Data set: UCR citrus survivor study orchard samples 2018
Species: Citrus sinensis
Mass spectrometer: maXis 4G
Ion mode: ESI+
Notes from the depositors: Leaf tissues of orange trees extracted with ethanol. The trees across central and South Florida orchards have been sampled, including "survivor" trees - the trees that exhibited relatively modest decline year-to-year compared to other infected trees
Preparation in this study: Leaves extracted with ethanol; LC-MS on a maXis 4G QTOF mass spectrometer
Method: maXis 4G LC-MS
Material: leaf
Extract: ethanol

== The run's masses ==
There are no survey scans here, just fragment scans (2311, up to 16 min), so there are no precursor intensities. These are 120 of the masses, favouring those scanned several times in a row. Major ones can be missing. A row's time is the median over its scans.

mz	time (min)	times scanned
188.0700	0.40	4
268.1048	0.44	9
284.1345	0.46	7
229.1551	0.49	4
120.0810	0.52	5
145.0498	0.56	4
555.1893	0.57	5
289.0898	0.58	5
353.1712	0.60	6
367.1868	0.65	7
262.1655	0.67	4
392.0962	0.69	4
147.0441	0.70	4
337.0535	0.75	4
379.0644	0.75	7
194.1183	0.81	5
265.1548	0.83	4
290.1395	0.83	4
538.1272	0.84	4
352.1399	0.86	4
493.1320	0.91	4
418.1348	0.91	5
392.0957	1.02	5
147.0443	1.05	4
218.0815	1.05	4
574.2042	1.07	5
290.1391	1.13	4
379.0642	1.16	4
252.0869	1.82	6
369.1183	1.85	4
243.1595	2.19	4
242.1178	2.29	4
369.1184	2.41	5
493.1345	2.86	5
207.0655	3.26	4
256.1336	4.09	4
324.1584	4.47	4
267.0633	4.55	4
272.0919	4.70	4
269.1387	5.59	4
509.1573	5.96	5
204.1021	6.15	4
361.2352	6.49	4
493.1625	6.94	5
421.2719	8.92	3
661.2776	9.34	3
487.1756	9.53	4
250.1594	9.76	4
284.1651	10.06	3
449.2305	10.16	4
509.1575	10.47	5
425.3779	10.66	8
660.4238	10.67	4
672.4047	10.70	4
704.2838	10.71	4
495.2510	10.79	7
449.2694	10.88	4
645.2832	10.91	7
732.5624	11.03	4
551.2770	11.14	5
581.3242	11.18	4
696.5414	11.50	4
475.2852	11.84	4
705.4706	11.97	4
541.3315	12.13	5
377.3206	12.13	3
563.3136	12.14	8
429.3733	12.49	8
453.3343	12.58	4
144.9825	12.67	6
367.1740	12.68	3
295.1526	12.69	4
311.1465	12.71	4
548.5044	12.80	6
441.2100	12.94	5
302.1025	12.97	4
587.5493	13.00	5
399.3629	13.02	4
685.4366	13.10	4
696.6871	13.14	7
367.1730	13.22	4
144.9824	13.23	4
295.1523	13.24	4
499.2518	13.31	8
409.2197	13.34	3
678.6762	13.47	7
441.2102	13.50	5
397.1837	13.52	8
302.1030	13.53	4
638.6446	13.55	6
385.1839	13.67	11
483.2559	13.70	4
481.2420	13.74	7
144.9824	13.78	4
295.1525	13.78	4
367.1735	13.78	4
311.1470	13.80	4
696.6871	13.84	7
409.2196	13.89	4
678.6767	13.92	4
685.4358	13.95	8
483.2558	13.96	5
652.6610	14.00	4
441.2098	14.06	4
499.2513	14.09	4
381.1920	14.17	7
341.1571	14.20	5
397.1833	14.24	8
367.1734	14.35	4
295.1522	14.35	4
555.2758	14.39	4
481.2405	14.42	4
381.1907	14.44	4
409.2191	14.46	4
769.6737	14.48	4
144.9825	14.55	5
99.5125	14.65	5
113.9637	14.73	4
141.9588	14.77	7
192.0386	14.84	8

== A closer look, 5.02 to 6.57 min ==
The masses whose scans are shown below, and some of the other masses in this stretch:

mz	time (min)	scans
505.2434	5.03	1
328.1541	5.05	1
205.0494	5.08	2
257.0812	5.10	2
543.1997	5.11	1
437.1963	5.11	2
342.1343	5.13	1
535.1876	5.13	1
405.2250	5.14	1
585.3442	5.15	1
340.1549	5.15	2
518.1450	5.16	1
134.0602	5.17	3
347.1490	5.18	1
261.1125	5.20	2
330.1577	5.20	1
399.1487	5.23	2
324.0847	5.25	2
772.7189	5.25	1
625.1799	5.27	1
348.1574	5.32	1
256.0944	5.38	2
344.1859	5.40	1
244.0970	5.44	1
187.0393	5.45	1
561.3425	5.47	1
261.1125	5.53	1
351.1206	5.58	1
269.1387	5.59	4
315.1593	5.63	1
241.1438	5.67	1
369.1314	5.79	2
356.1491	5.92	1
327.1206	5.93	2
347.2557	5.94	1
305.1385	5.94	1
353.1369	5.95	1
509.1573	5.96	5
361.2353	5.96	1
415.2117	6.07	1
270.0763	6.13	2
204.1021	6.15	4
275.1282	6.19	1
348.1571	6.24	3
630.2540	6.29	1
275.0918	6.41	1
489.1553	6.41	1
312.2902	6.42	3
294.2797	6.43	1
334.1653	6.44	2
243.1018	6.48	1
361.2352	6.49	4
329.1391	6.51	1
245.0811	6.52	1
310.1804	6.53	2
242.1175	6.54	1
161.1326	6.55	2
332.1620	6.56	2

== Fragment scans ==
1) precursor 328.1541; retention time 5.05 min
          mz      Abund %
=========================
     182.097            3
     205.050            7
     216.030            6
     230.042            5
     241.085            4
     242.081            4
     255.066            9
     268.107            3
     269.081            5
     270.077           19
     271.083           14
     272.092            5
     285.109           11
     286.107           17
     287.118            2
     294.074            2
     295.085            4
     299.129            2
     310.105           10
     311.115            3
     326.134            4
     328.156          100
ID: Ion formula probably C19H22NO4+.
Fragment ions: 328.156 = precursor; 299.129 = C18H19O4+ (CH3N lost); 286.107 = C16H16NO4+ (C3H6 lost); 272.092 = C15H14NO4+ (C4H8 lost); 271.083 = C15H13NO4+•; 270.077 = C15H12NO4+ (C4H10 lost); 269.081 = C16H13O4+ (C3H9N lost); 255.066 = C15H11O4+ (C4H11N lost); 242.081 = C14H12NO3+ (C5H10O lost); 216.030 = C11H6NO4+; 205.050 = C11H9O4+; 182.097 = C13H12N+

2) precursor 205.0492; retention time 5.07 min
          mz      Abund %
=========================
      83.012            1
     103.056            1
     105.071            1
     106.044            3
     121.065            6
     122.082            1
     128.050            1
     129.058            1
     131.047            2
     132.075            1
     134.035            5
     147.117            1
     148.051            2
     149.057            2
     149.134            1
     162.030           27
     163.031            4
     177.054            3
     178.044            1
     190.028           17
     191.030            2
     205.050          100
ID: The ion is C11H9O4+. This scan alone may not settle the call.

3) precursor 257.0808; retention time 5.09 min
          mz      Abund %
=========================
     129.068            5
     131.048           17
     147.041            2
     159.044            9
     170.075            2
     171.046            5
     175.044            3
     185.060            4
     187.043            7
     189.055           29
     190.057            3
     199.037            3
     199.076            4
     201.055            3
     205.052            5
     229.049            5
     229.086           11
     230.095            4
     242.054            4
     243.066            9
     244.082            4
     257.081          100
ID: Ion formula probably C15H13O4+. This scan alone may not settle the call.
Fragment ions: 257.081 = precursor; 243.066 = C14H11O4+ (CH2 lost); 229.086 = C14H13O3+ (CO lost); 229.049 = C13H9O4+ (C2H4 lost); 201.055 = C12H9O3+ (C3H4O lost); 199.076 = C13H11O2+ (C2H2O2 lost); 189.055 = C11H9O3+ (C4H4O lost); 185.060 = C12H9O2+ (C3H4O2 lost); 159.044 = C10H7O2+ (C5H6O2 lost)

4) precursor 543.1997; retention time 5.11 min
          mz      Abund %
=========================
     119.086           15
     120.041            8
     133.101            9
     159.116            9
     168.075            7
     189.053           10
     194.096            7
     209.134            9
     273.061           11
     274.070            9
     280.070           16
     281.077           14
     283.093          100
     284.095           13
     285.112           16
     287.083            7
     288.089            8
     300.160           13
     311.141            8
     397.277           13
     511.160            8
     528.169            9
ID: Ion formula probably C27H36KO9+. Another ion of the same compound would help confirm this.

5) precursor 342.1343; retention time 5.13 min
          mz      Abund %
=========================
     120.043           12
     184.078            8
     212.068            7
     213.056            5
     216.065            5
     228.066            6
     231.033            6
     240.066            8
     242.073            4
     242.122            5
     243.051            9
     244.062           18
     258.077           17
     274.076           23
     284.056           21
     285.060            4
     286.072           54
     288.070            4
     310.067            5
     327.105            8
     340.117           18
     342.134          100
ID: Ion formula probably C19H20NO5+.
Fragment ions: 342.134 = precursor; 286.072 = C15H12NO5+ (C4H8 lost); 284.056 = C15H10NO5+ (C4H10 lost); 258.077 = C14H12NO4+ (C5H8O lost); 240.066 = C14H10NO3+; 228.066 = C13H10NO3+; 216.065 = C12H10NO3+; 212.068 = C10H12O5+•

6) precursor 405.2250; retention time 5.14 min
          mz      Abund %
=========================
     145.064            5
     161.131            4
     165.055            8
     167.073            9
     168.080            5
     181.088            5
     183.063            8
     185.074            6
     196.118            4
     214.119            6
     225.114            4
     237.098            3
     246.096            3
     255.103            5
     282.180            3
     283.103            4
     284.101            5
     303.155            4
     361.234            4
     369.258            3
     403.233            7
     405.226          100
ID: Ion formula probably C21H34NaO6+. This scan alone may not settle the call.

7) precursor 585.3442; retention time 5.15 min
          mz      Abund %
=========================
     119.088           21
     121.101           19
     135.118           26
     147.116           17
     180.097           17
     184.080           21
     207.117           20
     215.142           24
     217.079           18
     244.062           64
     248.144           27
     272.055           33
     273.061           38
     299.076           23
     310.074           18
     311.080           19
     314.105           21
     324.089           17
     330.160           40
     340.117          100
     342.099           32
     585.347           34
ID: By mass alone: 121.101 C9H13+.

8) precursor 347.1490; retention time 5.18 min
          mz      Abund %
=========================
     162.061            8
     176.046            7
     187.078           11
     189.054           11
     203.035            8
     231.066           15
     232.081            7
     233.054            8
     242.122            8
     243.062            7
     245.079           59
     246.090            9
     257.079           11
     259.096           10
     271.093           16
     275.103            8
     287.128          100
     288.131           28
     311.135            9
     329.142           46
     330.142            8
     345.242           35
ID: Ion formula probably C19H23O6+. Another ion of the same compound would help confirm this.

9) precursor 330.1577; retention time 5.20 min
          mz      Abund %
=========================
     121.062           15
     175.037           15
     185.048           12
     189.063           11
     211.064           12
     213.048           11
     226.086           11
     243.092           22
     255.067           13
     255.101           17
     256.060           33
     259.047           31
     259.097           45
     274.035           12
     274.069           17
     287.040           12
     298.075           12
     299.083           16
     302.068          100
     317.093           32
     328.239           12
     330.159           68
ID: The ion is C19H21N3NaO+. Another ion of the same compound would help confirm this. Much of the strong signal is not assigned to this ion.

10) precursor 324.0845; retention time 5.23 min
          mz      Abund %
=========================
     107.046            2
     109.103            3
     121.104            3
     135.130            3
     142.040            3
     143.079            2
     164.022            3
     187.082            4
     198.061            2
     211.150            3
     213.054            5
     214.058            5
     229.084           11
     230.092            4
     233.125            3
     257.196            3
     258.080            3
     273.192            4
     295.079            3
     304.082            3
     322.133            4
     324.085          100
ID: The ion is C16H15NNaO5+. Another ion of the same compound would help confirm this.

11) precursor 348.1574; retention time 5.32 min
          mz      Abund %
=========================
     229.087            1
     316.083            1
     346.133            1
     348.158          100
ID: Ion formula probably C20H23NNaO3+.

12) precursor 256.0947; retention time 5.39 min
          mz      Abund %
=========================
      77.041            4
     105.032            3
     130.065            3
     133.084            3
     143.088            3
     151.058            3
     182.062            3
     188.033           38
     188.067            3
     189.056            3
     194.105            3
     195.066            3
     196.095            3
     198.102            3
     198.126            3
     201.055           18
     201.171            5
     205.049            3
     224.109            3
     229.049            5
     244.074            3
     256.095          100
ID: Ion formula probably C13H15NNaO3+.
Fragment ions: 256.095 = precursor; 201.055 = C12H9O3+; 188.033 = C8H7NNaO3+ (C5H8 lost); 130.065 = C9H8N+; 105.032 = C5H6NaO+

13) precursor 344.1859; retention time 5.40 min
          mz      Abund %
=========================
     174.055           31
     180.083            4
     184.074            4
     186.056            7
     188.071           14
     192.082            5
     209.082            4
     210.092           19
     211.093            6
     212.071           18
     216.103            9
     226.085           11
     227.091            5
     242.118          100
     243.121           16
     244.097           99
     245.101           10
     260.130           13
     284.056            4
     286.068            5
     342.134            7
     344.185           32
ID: The ion is C20H26NO4+.
Fragment ions: 344.185 = precursor; 244.097 = C14H14NO3+; 242.118 = C15H16NO2+; 216.103 = C13H14NO2+; 212.071 = C13H10NO2+; 210.092 = C14H12NO+; 188.071 = C11H10NO2+; 186.056 = C11H8NO2+; 174.055 = C10H8NO2+

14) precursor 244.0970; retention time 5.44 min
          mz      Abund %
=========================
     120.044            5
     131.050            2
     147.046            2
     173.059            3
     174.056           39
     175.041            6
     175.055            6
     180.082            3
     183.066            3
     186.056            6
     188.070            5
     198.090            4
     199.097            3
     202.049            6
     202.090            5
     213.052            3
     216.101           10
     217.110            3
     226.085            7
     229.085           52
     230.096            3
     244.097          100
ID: Likely formula C14H13NO3 ([M+H]+, ion C14H14NO3+).

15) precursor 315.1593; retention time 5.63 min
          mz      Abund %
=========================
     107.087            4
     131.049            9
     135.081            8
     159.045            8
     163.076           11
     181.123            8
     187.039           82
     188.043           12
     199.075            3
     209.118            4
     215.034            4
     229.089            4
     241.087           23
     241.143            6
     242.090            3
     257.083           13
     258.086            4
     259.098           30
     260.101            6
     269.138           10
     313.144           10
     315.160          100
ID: Likely formula C19H22O4 ([M+H]+, ion C19H23O4+). Class: Coumarins and derivatives.
Fragment ions: 315.160 = precursor; 241.087 = C15H13O3+ (C4H10O lost); 215.034 = C12H7O4+; 209.118 = C12H17O3+; 187.039 = C11H7O3+; 181.123 = C11H17O2+; 163.076 = C10H11O2+; 159.045 = C10H7O2+; 135.081 = C9H11O+; 131.049 = C9H7O+; 107.087 = C8H11+

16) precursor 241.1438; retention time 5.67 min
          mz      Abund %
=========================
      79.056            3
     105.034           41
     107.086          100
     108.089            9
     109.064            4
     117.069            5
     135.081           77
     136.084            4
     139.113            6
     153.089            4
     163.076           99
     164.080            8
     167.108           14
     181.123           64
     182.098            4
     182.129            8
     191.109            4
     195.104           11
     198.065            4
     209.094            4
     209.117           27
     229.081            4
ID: Likely formula C13H20O4 ([M+H]+, ion C13H21O4+).
Fragment ions: 209.117 = C12H17O3+ (CH4O lost); 181.123 = C11H17O2+ (C2H4O2 lost); 163.076 = C10H11O2+; 135.081 = C9H11O+; 107.086 = C8H11+; 105.034 = C7H5O+

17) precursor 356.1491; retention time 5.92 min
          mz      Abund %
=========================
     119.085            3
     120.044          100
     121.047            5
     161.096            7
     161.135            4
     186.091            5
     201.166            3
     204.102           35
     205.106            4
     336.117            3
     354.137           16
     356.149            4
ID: Likely formula C20H21NO5 ([M+H]+, ion C20H22NO5+).
Fragment ions: 356.149 = precursor; 204.102 = C12H14NO2+; 186.091 = C12H12NO+; 161.096 = C11H13O+; 120.044 = C7H6NO+

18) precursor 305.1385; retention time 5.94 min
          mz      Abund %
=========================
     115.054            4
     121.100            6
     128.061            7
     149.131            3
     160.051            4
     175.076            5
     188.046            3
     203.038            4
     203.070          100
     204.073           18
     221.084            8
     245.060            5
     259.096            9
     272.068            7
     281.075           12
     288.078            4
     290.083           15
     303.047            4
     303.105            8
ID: Likely formula C17H20O5 ([M+H]+, ion C17H21O5+).
Fragment ions: 259.096 = C15H15O4+ (C2H6O lost); 203.070 = C12H11O3+; 175.076 = C11H11O2+; 115.054 = C9H7+

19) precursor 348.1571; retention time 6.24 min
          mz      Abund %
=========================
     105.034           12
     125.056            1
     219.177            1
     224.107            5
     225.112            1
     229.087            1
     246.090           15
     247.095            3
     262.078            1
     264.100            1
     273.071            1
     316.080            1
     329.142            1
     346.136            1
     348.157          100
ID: Likely formula C20H23NO3 ([M+Na]+, ion C20H23NNaO3+). Class: Benzene and substituted derivatives.
Fragment ions: 348.157 = precursor; 264.100 = C15H15NNaO2+ (C5H8O lost); 246.090 = C15H13NNaO+; 229.087 = C14H13O3+; 224.107 = C15H14NO+; 105.034 = C7H5O+

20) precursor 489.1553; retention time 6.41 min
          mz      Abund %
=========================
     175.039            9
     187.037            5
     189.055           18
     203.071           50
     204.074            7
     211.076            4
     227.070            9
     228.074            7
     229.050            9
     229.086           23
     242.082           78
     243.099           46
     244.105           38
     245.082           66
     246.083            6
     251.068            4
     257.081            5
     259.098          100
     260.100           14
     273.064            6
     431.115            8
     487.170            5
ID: The ion is C28H25O8+.

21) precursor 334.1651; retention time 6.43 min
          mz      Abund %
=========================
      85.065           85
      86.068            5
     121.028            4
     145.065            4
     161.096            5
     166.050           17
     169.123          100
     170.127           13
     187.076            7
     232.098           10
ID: The ion is C18H24NO5+. Class: Benzene and substituted derivatives.
Fragment ions: 232.098 = C13H14NO3+; 187.076 = C12H11O2+; 169.123 = C10H17O2+; 166.050 = C8H8NO3+; 161.096 = C11H13O+; 145.065 = C10H9O+; 85.065 = C5H9O+

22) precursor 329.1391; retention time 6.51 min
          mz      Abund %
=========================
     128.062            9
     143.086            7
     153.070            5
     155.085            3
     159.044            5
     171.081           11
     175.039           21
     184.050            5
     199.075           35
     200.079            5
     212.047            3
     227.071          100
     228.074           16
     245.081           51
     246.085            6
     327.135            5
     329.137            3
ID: The ion is C19H21O5+. Class: Coumarins and derivatives.
Fragment ions: 245.081 = C14H13O4+ (C5H8O lost); 227.071 = C14H11O3+; 199.075 = C13H11O2+; 175.039 = C10H7O3+; 171.081 = C12H11O+; 159.044 = C10H7O2+; 153.070 = C12H9+; 143.086 = C11H11+
Possible structures for C19H22O6 [M+H-H2O]+ (probability): 13% CC(C)CC(=O)OC1C(O)c2c(ccc3ccc(=O)oc23)OC1(C)C; 87% not listed

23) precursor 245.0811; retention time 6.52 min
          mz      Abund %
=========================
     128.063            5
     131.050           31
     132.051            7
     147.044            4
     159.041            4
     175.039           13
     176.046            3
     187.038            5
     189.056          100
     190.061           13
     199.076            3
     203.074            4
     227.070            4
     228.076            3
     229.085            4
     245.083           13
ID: Likely formula C14H12O4 ([M+H]+, ion C14H13O4+). Class: Coumarins and derivatives.
Fragment ions: 245.083 = precursor; 227.070 = C14H11O3+ (H2O lost); 189.056 = C11H9O3+ (C3H4O lost); 187.038 = C11H7O3+ (C3H6O lost); 175.039 = C10H7O3+ (C4H6O lost); 147.044 = C9H7O2+ (C5H6O2 lost); 131.050 = C9H7O+

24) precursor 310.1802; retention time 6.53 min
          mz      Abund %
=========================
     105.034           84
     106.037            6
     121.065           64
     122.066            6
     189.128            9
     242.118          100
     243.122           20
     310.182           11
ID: The ion is C20H24NO2+. Class: Benzene and substituted derivatives.
Fragment ions: 310.182 = precursor; 242.118 = C15H16NO2+ (C5H8 lost); 189.128 = C13H17O+; 121.065 = C8H9O+; 105.034 = C7H5O+

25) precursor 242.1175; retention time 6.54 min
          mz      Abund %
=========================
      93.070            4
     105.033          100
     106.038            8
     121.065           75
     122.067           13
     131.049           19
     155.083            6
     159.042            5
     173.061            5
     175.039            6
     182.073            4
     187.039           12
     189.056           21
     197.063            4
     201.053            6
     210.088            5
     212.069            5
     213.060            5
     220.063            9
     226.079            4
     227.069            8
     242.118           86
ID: The ion is C15H16NO2+.
Fragment ions: 242.118 = precursor; 131.049 = C9H7O+; 121.065 = C8H9O+; 105.033 = C7H5O+; 93.070 = C7H9+

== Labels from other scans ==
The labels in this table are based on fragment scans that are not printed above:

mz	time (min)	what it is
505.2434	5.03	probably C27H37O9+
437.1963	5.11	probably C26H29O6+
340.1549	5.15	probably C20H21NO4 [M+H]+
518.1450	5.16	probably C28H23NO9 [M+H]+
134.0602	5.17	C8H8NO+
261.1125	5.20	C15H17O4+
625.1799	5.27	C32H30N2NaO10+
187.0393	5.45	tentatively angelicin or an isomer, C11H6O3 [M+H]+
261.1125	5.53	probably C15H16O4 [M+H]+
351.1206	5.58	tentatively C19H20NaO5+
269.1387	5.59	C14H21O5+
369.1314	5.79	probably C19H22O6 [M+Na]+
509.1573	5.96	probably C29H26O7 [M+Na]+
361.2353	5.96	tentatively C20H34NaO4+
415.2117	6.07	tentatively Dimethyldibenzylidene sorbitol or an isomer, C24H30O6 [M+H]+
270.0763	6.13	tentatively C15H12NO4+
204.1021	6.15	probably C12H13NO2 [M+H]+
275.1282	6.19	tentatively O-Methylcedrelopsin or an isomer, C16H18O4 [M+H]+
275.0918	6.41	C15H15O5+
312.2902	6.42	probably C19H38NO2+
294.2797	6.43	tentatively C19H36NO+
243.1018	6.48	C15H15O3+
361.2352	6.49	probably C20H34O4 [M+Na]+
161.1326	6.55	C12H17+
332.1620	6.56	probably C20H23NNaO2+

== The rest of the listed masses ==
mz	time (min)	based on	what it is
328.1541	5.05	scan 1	tentatively C19H22NO4+
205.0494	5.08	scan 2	probably C11H9O4+
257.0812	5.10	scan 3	tentatively C15H13O4+
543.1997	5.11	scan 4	tentatively C27H36KO9+
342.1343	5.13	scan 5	tentatively C19H20NO5+
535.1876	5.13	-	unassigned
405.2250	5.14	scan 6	tentatively C21H34NaO6+
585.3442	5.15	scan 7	unassigned
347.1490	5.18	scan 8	tentatively C19H23O6+
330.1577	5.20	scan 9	probably C19H21N3NaO+ (the spectrum may be mixed)
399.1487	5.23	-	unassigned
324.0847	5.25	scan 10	probably C16H15NNaO5+
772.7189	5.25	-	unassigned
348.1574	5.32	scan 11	tentatively C20H23NNaO3+
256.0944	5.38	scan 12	tentatively C13H15NNaO3+
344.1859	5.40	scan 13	C20H26NO4+
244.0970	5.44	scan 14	probably C14H13NO3 [M+H]+
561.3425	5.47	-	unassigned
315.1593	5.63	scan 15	probably C19H22O4 [M+H]+
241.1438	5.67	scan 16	probably C13H20O4 [M+H]+
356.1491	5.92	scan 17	probably C20H21NO5 [M+H]+
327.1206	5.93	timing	probably [M+Na]+ of the molecule that gives 305.1385 (C17H20O5)
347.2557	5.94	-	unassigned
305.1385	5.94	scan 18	probably C17H20O5 [M+H]+
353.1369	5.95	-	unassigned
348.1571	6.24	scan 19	probably C20H23NO3 [M+Na]+
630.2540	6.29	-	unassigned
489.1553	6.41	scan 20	probably C28H25O8+
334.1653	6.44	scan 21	C18H24NO5+
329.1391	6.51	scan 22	C19H21O5+
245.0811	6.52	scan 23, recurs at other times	probably C14H12O4 [M+H]+ (perhaps background, or a peak's tail)
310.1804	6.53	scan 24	C20H24NO2+
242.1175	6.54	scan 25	C15H16NO2+

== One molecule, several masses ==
- At 5.94 min, 2 masses probably come from one molecule, C17H20O5: 305.1385 [M+H]+ and 327.1206 [M+Na]+.